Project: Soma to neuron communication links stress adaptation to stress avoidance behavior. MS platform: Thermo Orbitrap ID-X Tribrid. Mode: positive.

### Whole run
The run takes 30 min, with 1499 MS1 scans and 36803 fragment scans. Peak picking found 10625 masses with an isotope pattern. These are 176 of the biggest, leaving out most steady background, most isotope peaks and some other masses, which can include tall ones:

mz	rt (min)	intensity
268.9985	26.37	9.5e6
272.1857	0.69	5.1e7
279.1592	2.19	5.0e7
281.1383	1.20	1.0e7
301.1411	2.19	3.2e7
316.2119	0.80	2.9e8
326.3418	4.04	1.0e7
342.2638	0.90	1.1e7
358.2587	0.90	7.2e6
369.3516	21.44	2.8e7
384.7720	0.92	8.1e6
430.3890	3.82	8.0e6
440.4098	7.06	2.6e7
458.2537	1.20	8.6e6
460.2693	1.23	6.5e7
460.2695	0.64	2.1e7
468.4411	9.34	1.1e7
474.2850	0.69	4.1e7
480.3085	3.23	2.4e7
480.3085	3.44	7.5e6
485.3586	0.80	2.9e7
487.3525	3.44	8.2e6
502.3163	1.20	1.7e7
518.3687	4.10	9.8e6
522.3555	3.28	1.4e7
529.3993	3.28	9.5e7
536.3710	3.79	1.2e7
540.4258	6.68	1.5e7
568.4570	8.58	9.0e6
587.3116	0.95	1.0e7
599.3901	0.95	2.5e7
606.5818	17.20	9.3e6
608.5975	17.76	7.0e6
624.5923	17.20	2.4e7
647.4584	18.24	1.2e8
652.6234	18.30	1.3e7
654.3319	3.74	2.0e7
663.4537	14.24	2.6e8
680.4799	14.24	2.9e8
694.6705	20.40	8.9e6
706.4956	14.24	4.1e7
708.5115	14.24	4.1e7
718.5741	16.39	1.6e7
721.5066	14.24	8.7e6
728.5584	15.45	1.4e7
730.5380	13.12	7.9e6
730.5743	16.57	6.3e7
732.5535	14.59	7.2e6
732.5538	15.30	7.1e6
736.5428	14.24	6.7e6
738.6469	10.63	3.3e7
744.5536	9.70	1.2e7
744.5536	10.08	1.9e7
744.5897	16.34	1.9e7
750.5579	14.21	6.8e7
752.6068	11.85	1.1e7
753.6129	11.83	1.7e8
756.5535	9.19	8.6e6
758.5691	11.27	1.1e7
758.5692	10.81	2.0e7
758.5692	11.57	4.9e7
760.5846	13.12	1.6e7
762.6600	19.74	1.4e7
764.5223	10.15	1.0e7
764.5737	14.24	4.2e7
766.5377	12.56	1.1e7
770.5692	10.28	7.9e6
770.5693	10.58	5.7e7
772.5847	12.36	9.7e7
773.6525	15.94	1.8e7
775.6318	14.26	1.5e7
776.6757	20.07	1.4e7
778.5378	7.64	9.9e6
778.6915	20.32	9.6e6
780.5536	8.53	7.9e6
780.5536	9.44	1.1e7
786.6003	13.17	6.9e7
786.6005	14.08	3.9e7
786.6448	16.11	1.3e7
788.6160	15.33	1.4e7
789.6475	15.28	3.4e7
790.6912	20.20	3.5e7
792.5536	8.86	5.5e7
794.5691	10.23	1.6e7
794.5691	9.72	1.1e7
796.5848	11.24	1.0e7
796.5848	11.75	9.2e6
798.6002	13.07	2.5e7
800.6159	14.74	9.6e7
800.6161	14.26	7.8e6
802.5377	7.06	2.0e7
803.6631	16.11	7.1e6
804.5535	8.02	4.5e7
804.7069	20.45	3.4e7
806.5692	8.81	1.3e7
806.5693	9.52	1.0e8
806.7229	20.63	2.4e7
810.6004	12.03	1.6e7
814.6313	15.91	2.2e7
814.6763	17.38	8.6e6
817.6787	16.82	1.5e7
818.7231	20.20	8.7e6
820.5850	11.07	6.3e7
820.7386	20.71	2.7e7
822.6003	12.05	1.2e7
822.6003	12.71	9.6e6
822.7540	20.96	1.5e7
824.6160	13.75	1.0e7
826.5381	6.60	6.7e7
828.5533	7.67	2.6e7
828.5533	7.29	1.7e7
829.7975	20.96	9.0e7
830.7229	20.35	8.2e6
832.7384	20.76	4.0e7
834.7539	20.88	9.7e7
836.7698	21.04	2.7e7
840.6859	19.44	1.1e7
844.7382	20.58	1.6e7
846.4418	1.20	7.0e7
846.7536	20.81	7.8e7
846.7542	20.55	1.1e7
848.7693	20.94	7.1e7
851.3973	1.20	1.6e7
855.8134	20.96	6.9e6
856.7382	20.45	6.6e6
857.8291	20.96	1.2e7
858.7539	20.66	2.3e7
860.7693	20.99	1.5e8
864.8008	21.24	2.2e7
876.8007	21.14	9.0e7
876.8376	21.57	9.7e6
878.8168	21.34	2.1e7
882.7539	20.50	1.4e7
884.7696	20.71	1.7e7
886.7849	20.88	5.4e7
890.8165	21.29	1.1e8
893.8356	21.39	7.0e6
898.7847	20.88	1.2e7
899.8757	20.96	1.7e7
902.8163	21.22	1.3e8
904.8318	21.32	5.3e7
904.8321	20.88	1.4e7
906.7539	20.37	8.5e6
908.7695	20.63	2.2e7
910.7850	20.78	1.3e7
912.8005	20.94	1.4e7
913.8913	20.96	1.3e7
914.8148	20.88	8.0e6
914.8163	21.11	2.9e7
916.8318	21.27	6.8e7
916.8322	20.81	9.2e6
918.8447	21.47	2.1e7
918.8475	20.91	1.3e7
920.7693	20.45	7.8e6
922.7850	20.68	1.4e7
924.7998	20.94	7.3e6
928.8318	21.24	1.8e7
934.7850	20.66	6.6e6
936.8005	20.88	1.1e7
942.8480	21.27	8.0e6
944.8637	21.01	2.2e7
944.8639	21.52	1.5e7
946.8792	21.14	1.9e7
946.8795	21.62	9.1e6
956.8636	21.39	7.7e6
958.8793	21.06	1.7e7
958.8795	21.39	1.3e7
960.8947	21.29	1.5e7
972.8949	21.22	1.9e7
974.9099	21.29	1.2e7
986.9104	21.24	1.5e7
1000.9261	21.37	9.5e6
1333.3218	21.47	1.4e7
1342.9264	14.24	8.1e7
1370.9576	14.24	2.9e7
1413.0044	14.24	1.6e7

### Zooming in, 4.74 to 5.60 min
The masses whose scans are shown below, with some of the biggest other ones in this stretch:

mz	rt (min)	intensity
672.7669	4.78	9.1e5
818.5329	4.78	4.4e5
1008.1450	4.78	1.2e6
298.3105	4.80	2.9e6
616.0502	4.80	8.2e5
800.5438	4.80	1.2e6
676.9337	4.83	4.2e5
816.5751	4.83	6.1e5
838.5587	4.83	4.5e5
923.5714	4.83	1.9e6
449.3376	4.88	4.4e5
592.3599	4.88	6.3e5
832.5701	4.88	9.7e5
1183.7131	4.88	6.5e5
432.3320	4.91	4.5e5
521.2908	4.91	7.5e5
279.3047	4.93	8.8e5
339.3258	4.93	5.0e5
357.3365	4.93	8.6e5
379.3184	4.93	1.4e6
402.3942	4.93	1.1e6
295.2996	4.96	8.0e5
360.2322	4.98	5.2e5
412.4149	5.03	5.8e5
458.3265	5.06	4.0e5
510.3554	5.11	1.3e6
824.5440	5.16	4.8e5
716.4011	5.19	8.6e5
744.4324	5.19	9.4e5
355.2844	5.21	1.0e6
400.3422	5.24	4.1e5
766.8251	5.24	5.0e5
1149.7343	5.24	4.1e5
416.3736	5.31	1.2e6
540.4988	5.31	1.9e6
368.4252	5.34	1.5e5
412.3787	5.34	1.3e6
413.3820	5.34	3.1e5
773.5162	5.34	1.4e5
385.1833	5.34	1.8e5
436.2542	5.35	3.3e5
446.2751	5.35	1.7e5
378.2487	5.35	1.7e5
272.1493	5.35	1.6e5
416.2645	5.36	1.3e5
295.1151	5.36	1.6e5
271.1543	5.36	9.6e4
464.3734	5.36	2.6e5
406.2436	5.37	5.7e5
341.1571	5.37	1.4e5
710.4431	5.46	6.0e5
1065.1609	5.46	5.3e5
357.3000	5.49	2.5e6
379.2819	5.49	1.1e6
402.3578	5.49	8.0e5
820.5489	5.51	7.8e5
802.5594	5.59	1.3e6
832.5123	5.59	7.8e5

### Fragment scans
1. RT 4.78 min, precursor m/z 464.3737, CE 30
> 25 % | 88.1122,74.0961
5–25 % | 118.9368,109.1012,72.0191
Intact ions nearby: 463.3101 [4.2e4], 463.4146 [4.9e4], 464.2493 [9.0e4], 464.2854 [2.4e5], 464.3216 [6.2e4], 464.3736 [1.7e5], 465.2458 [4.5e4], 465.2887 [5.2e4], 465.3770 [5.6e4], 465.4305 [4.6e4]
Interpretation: Tentative composition C28H50NO4+. (p = 0.64) The spectrum may be mixed.
Assigned peaks:
74.0961 C4H12N+
88.1122 C5H14N+
109.1012 C8H13+

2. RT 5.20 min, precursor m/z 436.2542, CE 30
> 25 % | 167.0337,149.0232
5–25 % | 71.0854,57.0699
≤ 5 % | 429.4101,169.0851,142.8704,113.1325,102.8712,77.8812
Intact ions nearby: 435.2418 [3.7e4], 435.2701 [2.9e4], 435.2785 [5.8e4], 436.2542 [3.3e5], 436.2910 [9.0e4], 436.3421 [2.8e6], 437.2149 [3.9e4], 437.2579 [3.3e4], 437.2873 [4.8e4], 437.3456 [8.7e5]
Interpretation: By mass alone: 71.0854 C5H11+, 57.0699 C4H9+. The spectrum may be mixed.

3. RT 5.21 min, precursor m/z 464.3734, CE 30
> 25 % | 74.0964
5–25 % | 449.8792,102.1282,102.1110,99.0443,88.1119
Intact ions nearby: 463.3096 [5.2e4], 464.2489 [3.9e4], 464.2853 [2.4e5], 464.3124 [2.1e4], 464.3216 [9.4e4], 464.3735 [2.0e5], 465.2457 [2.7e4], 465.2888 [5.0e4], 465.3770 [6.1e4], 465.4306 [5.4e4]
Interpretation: Tentative composition C28H50NO4+. (p = 0.75) The spectrum may be mixed.
Assigned peaks:
74.0964 C4H12N+
88.1119 C5H14N+
99.0443 C5H7O2+
102.1282 C6H16N+

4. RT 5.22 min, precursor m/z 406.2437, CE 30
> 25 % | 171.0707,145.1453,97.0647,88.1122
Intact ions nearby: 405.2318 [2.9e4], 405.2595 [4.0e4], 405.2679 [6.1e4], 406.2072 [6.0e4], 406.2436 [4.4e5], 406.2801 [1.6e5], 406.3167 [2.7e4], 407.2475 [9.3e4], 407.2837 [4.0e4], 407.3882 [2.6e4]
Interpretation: Tentative composition C19H36NO8+. This scan alone may not settle the call. (p = 0.75).
Assigned peaks:
97.0647 C6H9O+

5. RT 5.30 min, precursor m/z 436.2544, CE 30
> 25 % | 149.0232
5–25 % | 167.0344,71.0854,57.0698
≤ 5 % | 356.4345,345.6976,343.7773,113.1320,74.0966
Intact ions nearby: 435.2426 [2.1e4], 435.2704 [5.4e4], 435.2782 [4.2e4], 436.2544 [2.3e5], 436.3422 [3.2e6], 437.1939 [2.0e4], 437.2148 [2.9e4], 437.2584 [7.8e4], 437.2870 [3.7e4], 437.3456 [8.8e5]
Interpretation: By mass alone: 71.0854 C5H11+, 57.0698 C4H9+. The spectrum may be mixed.

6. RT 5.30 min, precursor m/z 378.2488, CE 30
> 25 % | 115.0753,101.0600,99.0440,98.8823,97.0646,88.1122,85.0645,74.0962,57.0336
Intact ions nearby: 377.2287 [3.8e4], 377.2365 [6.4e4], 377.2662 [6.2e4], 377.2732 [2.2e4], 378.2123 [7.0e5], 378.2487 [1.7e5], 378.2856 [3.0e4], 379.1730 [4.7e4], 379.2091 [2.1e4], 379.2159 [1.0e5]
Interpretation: Composition C18H36NO7+; not identified further. (p = 0.90).
Assigned peaks:
57.0336 C3H5O+
85.0645 C5H9O+
97.0646 C6H9O+
99.0440 C5H7O2+
101.0600 C5H9O2+
115.0753 C6H11O2+

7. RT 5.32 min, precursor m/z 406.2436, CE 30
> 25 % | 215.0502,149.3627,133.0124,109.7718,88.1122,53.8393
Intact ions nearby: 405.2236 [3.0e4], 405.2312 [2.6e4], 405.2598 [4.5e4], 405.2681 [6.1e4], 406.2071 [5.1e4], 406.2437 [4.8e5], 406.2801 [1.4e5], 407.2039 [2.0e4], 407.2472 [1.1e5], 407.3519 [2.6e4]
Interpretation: Tentative composition C19H36NO8+. This scan alone may not settle the call.

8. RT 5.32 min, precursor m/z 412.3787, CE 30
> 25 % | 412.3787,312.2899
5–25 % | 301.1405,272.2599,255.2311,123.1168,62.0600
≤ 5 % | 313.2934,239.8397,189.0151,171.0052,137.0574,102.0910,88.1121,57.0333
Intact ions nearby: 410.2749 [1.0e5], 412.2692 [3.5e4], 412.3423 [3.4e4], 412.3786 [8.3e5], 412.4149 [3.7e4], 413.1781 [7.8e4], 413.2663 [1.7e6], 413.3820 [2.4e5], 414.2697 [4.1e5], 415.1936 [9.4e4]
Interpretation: C25H50NO3+; most likely C25H49NO3 as [M+H]+. No structure assigned. (p = 0.83).
Assigned peaks:
62.0600 C2H8NO+
88.1121 C5H14N+
102.0910 C5H12NO+
123.1168 C9H15+
255.2311 C16H31O2+
312.2899 C19H38NO2+
412.3787 C25H50NO3+ precursor
Ranked candidates for C25H49NO3 [M+H]+:
CCCCCCCCCCCCCC(=O)OCCN1C(C)(C)CC(O)CC1(C)C (in silico) 0.19
none of these 0.81

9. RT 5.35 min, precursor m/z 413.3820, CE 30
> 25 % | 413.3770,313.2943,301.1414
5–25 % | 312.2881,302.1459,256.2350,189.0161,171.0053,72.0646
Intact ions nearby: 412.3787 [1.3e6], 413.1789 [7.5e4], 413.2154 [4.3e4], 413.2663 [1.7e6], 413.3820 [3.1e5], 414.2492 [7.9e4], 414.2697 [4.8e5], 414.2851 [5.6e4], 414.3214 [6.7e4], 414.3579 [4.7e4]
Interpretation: Tentative composition C25H50NO3+. What was isolated is the M+1 isotope of that ion. The spectrum may be mixed.

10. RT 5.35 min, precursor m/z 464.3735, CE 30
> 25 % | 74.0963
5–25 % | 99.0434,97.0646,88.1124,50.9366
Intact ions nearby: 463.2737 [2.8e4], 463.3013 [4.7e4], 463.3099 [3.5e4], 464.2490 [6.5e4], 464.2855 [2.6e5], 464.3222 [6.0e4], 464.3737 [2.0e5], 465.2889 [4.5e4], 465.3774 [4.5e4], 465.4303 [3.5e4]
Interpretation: Composition C28H50NO4+; not identified further. (p = 0.90).
Assigned peaks:
74.0963 C4H12N+
88.1124 C5H14N+
97.0646 C6H9O+
99.0434 C5H7O2+

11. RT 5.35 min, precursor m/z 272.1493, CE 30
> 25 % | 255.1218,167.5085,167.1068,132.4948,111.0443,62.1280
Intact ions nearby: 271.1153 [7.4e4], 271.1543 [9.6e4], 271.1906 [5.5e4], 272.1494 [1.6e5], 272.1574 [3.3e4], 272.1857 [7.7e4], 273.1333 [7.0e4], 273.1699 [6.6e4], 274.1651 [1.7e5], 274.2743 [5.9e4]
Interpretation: C13H22NO5+; most likely C13H18O5 as [M+NH4]+. No structure assigned. (p = 0.93).
Assigned peaks:
111.0443 C6H7O2+
167.1068 C10H15O2+
255.1218 C13H19O5+ loss of NH3

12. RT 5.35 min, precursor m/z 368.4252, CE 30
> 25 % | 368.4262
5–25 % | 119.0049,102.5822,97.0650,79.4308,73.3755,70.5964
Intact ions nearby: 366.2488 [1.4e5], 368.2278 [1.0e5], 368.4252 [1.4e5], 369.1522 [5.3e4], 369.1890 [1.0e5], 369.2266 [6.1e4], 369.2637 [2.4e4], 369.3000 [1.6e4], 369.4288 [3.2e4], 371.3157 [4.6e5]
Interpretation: Tentative composition C25H54N+. This scan alone may not settle the call. The spectrum may be mixed.

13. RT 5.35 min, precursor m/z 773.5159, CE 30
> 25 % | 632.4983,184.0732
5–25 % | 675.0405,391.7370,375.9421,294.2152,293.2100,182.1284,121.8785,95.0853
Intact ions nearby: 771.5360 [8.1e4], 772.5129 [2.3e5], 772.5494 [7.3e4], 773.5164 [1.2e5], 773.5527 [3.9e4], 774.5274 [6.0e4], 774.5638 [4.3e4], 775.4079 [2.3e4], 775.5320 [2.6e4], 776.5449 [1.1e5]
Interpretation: Composition C41H75NO10P+; not identified further. What was isolated is the M+1 isotope of that ion. (p = 0.97)

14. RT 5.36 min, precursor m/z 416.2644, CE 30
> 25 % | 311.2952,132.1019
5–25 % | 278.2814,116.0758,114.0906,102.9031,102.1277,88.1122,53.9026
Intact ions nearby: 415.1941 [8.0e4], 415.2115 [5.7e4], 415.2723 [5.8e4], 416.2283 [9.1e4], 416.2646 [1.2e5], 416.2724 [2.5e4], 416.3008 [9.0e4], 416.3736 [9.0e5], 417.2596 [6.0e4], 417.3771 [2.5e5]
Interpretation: By mass alone: 132.1019 C6H14NO2+, 102.1277 C6H16N+, 88.1122 C5H14N+. The spectrum may be mixed.

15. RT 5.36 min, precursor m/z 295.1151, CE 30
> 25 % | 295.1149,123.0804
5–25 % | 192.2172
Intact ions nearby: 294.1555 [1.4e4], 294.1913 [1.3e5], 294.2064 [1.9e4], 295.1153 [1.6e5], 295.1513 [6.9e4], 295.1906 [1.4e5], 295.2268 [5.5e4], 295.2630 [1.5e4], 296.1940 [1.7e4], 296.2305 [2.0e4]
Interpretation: Composition C13H20NaO6+; not identified further. This ion alone may not settle the call. (p = 0.93).
Assigned peaks:
123.0804 C8H11O+
295.1149 C13H20NaO6+ precursor

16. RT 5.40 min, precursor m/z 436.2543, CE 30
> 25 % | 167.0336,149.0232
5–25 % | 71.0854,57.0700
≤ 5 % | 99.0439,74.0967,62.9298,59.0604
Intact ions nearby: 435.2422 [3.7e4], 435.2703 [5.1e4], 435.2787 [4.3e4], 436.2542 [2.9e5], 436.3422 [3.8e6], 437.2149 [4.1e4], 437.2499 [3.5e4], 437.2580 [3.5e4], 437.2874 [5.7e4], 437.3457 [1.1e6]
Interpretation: By mass alone: 71.0854 C5H11+, 57.0700 C4H9+. The spectrum may be mixed.

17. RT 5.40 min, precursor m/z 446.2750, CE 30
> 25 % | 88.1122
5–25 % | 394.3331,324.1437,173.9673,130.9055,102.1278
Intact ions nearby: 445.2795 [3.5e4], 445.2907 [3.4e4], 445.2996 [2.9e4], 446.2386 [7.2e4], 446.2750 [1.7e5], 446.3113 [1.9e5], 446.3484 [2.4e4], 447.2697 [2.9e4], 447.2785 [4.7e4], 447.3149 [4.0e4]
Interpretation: By mass alone: 102.1278 C6H16N+, 88.1122 C5H14N+. The spectrum may be mixed.

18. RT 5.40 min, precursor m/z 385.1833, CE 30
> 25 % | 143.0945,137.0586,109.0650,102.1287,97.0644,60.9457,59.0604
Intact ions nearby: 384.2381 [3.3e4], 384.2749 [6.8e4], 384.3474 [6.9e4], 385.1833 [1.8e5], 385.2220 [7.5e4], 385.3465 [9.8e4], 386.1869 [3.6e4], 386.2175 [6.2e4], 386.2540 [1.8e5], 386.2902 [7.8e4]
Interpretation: Tentative composition C17H30NaO8+. This ion alone may not settle the call. (p = 0.74) The spectrum may be mixed.
Assigned peaks:
97.0644 C6H9O+
109.0650 C7H9O+
137.0586 C8H9O2+

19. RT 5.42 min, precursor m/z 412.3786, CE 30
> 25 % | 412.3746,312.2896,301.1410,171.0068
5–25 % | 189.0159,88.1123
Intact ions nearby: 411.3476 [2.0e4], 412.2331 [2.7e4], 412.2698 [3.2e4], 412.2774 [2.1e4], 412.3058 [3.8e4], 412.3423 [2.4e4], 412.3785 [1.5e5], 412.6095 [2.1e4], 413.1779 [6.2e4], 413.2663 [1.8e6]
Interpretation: Tentative composition C25H50NO3+. This scan alone may not settle the call. Much of the strong signal is not assigned to this ion. The spectrum may be mixed.

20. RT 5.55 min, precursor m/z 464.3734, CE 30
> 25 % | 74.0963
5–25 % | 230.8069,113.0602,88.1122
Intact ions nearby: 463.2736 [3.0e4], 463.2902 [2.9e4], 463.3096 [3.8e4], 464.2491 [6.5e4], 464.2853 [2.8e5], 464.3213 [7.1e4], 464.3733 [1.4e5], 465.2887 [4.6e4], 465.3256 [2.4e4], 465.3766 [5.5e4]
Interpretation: Composition C28H50NO4+; not identified further. (p = 0.92).
Assigned peaks:
74.0963 C4H12N+
88.1122 C5H14N+
113.0602 C6H9O2+

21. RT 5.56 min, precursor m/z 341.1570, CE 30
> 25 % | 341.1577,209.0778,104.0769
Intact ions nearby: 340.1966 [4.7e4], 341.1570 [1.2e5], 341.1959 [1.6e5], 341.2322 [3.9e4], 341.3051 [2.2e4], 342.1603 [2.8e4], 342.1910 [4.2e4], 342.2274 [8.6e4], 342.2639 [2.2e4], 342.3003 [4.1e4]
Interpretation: Tentative composition C15H26NaO7+. This ion alone may not settle the call. (p = 0.81) The spectrum may be mixed.
Assigned peaks:
209.0778 C9H14NaO4+
341.1577 C15H26NaO7+ precursor

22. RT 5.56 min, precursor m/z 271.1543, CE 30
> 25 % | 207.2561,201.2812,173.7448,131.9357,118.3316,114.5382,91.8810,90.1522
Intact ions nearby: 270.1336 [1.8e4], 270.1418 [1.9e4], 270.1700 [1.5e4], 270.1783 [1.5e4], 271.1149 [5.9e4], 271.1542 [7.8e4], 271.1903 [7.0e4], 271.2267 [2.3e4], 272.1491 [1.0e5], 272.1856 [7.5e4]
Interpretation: Tentative composition C14H23O5+. This ion alone may not settle the call. Much of the strong signal is not assigned to this ion. The spectrum may be mixed.

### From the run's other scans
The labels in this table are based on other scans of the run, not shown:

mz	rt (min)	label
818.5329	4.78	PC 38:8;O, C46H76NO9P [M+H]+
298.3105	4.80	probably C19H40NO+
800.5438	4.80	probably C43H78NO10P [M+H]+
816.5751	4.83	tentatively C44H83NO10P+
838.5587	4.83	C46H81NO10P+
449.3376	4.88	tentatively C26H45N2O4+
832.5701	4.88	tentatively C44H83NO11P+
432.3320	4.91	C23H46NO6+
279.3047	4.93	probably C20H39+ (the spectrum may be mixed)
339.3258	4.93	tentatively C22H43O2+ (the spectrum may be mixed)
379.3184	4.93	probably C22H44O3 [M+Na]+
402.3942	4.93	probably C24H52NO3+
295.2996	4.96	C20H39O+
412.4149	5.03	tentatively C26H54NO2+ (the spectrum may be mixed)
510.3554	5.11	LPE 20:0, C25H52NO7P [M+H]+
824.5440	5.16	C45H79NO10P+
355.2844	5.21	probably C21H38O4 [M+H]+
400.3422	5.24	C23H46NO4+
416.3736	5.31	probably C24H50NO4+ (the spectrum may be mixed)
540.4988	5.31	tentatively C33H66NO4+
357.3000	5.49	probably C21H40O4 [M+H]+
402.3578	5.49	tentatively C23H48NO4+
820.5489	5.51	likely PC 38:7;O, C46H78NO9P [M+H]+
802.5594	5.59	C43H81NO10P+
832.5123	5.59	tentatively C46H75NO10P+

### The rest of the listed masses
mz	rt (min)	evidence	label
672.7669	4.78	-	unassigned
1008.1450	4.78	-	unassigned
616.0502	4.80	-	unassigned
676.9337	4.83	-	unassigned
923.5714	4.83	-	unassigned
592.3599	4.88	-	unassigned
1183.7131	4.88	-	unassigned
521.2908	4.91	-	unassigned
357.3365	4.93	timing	probably [M+H]+ of the molecule that gives 379.3184 (C22H44O3)
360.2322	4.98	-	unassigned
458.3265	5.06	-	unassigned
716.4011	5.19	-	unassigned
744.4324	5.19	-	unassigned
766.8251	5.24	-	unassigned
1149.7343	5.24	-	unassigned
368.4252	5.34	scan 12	tentatively C25H54N+ (the spectrum may be mixed)
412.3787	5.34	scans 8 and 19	probably C25H49NO3 [M+H]+
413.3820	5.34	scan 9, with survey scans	probably an isotope peak of 412.3787
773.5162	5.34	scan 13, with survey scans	probably an isotope peak of 772.5127
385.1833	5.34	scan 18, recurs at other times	tentatively C17H30NaO8+ (the spectrum may be mixed) (perhaps background, or a peak's tail)
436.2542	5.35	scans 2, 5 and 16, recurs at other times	unassigned (perhaps background, or a peak's tail)
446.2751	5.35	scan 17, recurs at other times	unassigned (perhaps background, or a peak's tail)
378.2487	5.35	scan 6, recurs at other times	C18H36NO7+ (perhaps background, or a peak's tail)
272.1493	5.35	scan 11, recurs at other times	probably C13H18O5 [M+NH4]+ (perhaps background, or a peak's tail)
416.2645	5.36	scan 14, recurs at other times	unassigned (perhaps background, or a peak's tail)
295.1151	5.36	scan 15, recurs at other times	probably C13H20NaO6+ (perhaps background, or a peak's tail)
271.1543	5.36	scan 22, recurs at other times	tentatively C14H23O5+ (the spectrum may be mixed) (perhaps background, or a peak's tail)
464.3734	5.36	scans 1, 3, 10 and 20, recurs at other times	tentatively C28H50NO4+ (the spectrum may be mixed) (perhaps background, or a peak's tail)
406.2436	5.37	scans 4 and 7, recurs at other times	tentatively C19H36NO8+ (perhaps background, or a peak's tail)
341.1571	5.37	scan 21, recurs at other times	tentatively C15H26NaO7+ (the spectrum may be mixed) (perhaps background, or a peak's tail)
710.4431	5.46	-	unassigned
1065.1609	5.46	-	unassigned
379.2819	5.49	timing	probably [M+Na]+ of the molecule that gives 357.3000 (C21H40O4)

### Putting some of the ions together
- At 4.93 min, 2 masses probably come from one molecule, C22H44O3: 379.3184 [M+Na]+ and 357.3365 [M+H]+.
- At 5.49 min, 2 masses probably come from one molecule, C21H40O4: 357.3000 [M+H]+ and 379.2819 [M+Na]+.